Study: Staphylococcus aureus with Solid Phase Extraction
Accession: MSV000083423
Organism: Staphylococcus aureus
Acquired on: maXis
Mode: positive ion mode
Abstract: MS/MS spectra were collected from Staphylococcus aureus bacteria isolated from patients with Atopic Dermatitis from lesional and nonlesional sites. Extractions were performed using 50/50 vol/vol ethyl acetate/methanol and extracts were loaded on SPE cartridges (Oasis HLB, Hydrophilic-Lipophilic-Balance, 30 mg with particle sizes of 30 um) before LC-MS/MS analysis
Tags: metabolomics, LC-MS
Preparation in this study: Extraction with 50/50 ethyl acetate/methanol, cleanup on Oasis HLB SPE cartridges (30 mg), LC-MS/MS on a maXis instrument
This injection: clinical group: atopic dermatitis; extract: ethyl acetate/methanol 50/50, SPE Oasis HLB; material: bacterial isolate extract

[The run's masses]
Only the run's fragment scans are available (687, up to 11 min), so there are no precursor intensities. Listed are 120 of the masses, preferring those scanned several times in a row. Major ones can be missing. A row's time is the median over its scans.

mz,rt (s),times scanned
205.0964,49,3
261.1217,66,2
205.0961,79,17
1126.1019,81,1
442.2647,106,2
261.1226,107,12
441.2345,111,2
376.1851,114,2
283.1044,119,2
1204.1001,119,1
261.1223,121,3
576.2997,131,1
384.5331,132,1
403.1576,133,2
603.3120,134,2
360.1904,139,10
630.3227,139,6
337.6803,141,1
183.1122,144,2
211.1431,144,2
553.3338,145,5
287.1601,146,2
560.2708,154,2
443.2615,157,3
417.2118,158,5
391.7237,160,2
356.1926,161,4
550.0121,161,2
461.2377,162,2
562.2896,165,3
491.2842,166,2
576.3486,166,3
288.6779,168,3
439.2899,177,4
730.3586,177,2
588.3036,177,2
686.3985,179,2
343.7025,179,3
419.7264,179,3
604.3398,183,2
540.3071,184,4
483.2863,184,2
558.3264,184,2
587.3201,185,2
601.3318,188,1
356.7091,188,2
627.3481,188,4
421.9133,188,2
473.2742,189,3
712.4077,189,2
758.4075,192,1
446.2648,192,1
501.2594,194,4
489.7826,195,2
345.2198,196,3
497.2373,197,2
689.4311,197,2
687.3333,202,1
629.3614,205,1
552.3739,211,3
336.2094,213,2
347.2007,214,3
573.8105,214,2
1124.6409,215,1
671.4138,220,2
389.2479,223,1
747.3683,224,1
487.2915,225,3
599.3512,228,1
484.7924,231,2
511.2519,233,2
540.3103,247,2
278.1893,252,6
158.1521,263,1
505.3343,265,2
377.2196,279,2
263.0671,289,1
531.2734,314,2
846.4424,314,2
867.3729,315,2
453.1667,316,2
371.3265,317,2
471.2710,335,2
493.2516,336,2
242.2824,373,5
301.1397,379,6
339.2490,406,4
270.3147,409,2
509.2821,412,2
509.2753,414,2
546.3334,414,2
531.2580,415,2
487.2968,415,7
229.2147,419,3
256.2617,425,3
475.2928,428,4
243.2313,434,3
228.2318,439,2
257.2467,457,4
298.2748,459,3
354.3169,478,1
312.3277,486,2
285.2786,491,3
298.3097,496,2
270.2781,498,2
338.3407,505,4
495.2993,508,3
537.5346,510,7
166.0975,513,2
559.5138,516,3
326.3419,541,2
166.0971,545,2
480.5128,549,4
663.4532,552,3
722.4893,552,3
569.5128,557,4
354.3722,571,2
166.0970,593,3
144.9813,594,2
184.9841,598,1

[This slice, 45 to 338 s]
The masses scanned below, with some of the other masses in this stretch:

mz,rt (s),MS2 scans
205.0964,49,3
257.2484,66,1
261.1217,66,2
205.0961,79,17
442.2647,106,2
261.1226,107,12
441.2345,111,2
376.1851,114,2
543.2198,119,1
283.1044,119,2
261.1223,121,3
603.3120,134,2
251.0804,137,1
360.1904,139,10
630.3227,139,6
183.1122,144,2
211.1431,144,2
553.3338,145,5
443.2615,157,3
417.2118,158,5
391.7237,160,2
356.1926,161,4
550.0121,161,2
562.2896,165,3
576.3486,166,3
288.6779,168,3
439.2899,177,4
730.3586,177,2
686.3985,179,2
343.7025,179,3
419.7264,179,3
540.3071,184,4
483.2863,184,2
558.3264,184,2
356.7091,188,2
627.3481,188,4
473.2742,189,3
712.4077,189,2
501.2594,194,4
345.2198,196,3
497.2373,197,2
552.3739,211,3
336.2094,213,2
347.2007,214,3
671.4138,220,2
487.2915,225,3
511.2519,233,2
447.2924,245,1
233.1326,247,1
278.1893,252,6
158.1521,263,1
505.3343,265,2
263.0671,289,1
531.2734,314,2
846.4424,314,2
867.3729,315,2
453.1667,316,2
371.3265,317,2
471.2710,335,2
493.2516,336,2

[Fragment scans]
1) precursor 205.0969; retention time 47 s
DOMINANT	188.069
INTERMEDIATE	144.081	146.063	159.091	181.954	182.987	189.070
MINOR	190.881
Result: Likely Tryptophan, NC(Cc1c[nH]c2ccccc12)C(=O)O (C11H12N2O2, [M+H]+). Likely class: Indoles and derivatives.
Fragment ions: 188.069 C11H10NO2+ loss of NH3; 159.091 C10H11N2+ tryptophan immonium; 144.081 C10H10N+ loss of CH3NO2
Structure candidates for C11H12N2O2 [M+H]+, most likely first: 0.76 Tryptophan, NC(Cc1c[nH]c2ccccc12)C(=O)O; 0.24 none of these

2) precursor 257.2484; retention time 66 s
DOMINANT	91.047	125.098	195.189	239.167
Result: Ion formula probably C16H33O2+. This scan alone may not settle the call.

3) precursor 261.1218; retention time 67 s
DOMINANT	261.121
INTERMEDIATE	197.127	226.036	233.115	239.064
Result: Ion formula probably C14H17N2O3+. This scan alone may not settle the call.

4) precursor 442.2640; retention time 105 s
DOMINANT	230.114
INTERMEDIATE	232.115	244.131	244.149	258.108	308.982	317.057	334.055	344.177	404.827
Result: Ion C20H36N5O6+, likely [M+H]+ of C20H35N5O6; structure open. This scan alone may not settle the call.
Fragment ions: 344.177 C15H26N3O6+ loss of C5H10N2; 258.108 C10H16N3O5+; 244.131 C10H18N3O4+; 230.114 C9H16N3O4+
Structure candidates for C20H35N5O6 [M+H]+, most likely first: 0.08 CCC(C)C(N)C(=O)NC(C(=O)N1CCCC1C(=O)NC(CC(N)=O)C(=O)O)C(C)C (in silico); 0.04 CC(C)CC(N)C(=O)NC(C(=O)N1CCCC1C(=O)NC(CC(N)=O)C(=O)O)C(C)C (in silico); 0.88 none of these

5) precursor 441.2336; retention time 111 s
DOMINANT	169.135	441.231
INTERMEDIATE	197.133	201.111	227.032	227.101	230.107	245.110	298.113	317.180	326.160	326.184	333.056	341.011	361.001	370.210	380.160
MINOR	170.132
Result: Ion C20H33N4O7+, likely [M+H]+ of C20H32N4O7; structure open. This scan alone may not settle the call.
Fragment ions: 441.231 precursor; 326.184 C19H24N3O2+; 326.160 C16H24NO6+; 317.180 C13H25N4O5+; 227.101 C10H15N2O4+; 197.133 C15H17+; 169.135 C9H17N2O+

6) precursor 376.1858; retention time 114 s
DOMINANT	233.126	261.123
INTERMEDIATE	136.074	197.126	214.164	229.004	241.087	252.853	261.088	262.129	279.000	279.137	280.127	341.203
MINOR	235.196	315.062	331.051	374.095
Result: Tentative formulas, best first: C19H26N3O5+ 0.22. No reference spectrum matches.

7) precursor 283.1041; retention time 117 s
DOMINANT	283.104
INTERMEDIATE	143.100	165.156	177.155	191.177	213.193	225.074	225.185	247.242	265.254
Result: The ion is C14H16N2NaO3+. This ion alone may not settle the call.

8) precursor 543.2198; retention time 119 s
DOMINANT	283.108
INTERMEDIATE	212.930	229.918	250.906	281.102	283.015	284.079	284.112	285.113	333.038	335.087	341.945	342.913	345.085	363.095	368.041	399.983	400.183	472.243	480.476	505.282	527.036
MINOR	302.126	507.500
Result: The ion is C28H32N4NaO6+. This scan alone may not settle the call.

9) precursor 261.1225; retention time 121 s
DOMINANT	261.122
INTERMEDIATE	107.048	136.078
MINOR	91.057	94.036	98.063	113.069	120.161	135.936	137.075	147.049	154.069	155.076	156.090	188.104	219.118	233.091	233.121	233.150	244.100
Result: The ion is C14H17N2O3+. This scan alone may not settle the call.

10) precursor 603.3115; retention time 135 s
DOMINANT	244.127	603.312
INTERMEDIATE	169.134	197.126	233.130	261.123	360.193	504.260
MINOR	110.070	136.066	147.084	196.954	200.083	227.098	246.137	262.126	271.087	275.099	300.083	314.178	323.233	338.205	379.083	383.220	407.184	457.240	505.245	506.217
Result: Ion C29H43N6O8+, likely [M+H]+ of C29H42N6O8; structure open.
Fragment ions: 603.312 precursor; 506.217 C23H32N5O8+ loss of C6H11N; 379.083 C15H15N4O8+; 261.123 C14H17N2O3+; 246.137 C12H16N5O+; 244.127 C10H18N3O4+; 227.098 C5H15N4O6+; 169.134 C9H17N2O+; 110.070 C5H8N3+
Structure candidates for C29H42N6O8 [M+H]+, most likely first: 0.38 CC(C)C(N)C(=O)N1CCCC1C(=O)NC(Cc1ccc(O)cc1)C(=O)N1CCCC1C(=O)NC(CCC(N)=O)C(=O)O; 0.04 CC(C)C(NC(=O)C1CCCN1)C(=O)NC(Cc1ccc(O)cc1)C(=O)NC(CCC(N)=O)C(=O)N1CCCC1C(=O)O (in silico); 0.58 none of these

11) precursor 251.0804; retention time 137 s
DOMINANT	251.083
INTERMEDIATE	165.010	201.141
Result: Ion formula probably C10H16N2NaO2S+. This ion alone may not settle the call.

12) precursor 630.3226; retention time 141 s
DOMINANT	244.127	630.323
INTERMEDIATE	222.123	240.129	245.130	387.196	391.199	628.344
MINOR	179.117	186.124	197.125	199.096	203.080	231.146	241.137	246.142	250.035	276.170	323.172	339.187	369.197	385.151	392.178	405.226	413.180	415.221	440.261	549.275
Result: Ion C30H44N7O8+, likely [M+H]+ of C30H43N7O8; structure open. Likely class: Polypeptides. This scan alone may not settle the call.
Fragment ions: 630.323 precursor; 385.151 C19H21N4O5+; 276.170 C15H22N3O2+; 246.142 C10H20N3O4+; 241.137 C8H21N2O6+; 240.129 C6H18N5O5+; 222.123 C11H16N3O2+; 203.080 C11H11N2O2+; 197.125 C5H17N4O4+; 186.124 C8H16N3O2+; 179.117 C10H15N2O+
Structure candidates for C30H43N7O8 [M+H]+, most likely first: 0.21 NCCCCC(NC(=O)C1CCC(=O)N1)C(=O)NC(Cc1ccccc1)C(=O)N1CCCC1C(=O)NC(CCC(N)=O)C(=O)O (in silico); 0.79 none of these

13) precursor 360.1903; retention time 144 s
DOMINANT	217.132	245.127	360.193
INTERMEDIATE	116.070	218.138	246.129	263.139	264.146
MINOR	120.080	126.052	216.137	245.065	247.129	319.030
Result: [M+H]+ of C19H25N3O4; probably Pro-Phe-Pro, O=C(NC(Cc1ccccc1)C(=O)N1CCCC1C(=O)O)C1CCCN1 or a near isomer. Likely class: Polypeptides.
Fragment ions: 360.193 precursor; 263.139 C14H19N2O3+ loss of C5H7NO; 245.127 C14H17N2O2+; 217.132 C13H17N2O+; 116.070 C5H10NO2+

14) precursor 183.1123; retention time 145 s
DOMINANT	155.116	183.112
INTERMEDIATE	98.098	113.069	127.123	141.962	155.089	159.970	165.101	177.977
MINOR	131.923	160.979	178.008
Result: Ion C9H15N2O2+, likely [M+H]+ of C9H14N2O2; structure open.
Fragment ions: 183.112 precursor; 165.101 C9H13N2O+ loss of H2O; 155.116 C8H15N2O+ loss of CO; 127.123 C7H15N2+ loss of C2O2; 113.069 C5H9N2O+ loss of C4H6O; 98.098 C6H12N+ loss of C3H3NO2
Structure candidates for C9H14N2O2 [M+H]+, most likely first: 0.12 CN=c1on(C=O)c(C)c1C(C)C; 0.05 Brevibactin C, CC(C)C=C1NC(=O)C(C)NC1=O; 0.04 5-butylidene-6-oxopiperazine-2-carbaldehyde, CCCC=C1NCC(C=O)NC1=O; 0.79 none of these

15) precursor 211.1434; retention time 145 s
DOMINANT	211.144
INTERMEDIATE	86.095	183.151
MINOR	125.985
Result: Ion C11H19N2O2+, likely [M+H]+ of C11H18N2O2; structure open.

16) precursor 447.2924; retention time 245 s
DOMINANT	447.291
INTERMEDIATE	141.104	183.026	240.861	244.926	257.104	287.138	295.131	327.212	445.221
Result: Ion formula probably C21H44NaO8+. This ion alone may not settle the call.

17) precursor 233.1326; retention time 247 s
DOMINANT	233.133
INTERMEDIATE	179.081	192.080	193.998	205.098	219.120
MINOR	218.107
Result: The ion is C18H17+. This scan alone may not settle the call.

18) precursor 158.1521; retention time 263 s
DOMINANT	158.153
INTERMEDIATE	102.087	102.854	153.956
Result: Ion formula probably C9H20NO+. This scan alone may not settle the call.

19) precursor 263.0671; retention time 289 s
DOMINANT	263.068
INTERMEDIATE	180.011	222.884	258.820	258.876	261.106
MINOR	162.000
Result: The ion is C15H12NaO3+. This ion alone may not settle the call.

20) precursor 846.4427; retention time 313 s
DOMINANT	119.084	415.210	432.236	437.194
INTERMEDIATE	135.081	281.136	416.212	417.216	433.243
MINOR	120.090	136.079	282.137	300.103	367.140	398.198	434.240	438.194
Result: Ion formula probably C48H64NO12+. This ion alone may not settle the call.
Fragment ions: 437.194 C26H29O6+; 433.243 C21H37O9+; 432.236 C24H34NO6+; 415.210 C24H31O6+; 281.136 C15H21O5+; 135.081 C9H11O+; 119.084 C9H11+

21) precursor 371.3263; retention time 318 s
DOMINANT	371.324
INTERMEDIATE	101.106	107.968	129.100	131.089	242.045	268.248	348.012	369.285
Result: Ion formula probably C21H43N2O3+. This scan alone may not settle the call.

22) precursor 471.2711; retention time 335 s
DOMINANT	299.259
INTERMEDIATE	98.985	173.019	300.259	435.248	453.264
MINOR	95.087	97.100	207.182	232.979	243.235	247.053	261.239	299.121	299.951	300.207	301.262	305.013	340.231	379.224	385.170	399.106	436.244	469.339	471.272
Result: Likely the lipid LPG 15:0 (C21H43O9P, [M+H]+).
Fragment ions: 471.272 precursor; 453.264 C21H42O8P+ loss of H2O; 435.248 C21H40O7P+ loss of 2 H2O; 379.224 C18H36O6P+ loss of C3H8O3; 299.259 C18H35O3+; 173.019 C3H10O6P+; 98.985 H4O4P+

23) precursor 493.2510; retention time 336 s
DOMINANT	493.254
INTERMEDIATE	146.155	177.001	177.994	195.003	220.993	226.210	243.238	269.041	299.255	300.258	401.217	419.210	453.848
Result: Elutes with scan 22, and the two masses fit one molecule, C21H43O9P, as [M+H]+ there and [M+Na]+ here. The ion is then C21H43NaO9P+.

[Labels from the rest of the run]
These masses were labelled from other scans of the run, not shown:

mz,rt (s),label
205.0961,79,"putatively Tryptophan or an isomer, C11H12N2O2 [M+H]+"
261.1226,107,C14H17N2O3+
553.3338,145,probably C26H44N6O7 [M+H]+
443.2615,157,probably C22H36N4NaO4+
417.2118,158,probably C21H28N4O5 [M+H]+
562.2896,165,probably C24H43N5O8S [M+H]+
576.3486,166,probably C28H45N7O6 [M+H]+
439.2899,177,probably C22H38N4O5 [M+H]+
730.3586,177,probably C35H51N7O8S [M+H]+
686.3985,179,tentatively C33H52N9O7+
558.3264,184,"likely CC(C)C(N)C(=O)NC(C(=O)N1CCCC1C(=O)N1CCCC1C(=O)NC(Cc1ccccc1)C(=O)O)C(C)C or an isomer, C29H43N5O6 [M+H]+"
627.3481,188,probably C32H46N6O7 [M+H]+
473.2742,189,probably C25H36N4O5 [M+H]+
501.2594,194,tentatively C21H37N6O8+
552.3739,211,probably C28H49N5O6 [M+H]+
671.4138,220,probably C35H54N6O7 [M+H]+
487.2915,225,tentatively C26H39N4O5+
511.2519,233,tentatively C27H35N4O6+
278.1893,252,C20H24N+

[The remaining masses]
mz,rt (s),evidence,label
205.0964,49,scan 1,"likely Tryptophan, C11H12N2O2 [M+H]+"
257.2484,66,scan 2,tentatively C16H33O2+
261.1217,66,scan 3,tentatively C14H17N2O3+
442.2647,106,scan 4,probably C20H35N5O6 [M+H]+
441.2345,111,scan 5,probably C20H32N4O7 [M+H]+
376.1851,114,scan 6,unknown
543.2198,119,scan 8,probably C28H32N4NaO6+
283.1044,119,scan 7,probably C14H16N2NaO3+
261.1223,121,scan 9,probably C14H17N2O3+
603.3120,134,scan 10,probably C29H42N6O8 [M+H]+
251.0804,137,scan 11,tentatively C10H16N2NaO2S+
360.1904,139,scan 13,"likely Pro-Phe-Pro or an isomer, C19H25N3O4 [M+H]+"
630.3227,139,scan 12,probably C30H43N7O8 [M+H]+
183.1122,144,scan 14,probably C9H14N2O2 [M+H]+
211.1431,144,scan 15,probably C11H18N2O2 [M+H]+
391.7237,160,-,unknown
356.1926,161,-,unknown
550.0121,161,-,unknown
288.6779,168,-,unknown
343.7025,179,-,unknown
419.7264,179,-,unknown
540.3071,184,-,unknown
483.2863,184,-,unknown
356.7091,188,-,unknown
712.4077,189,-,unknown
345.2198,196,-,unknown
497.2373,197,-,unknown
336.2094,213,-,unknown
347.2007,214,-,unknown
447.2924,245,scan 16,tentatively C21H44NaO8+
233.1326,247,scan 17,probably C18H17+
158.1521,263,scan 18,tentatively C9H20NO+
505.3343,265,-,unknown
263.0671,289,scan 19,probably C15H12NaO3+
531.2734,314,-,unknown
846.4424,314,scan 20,tentatively C48H64NO12+
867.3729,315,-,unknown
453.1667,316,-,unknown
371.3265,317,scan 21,tentatively C21H43N2O3+
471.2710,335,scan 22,"likely LPG 15:0, C21H43O9P [M+H]+"
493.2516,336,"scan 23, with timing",probably [M+Na]+ of the molecule that gives 471.2710 (likely LPG 15:0)

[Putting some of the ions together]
- At 335 s, 2 masses probably come from one molecule, likely LPG 15:0 (C21H43O9P): 471.2710 [M+H]+ and 493.2516 [M+Na]+.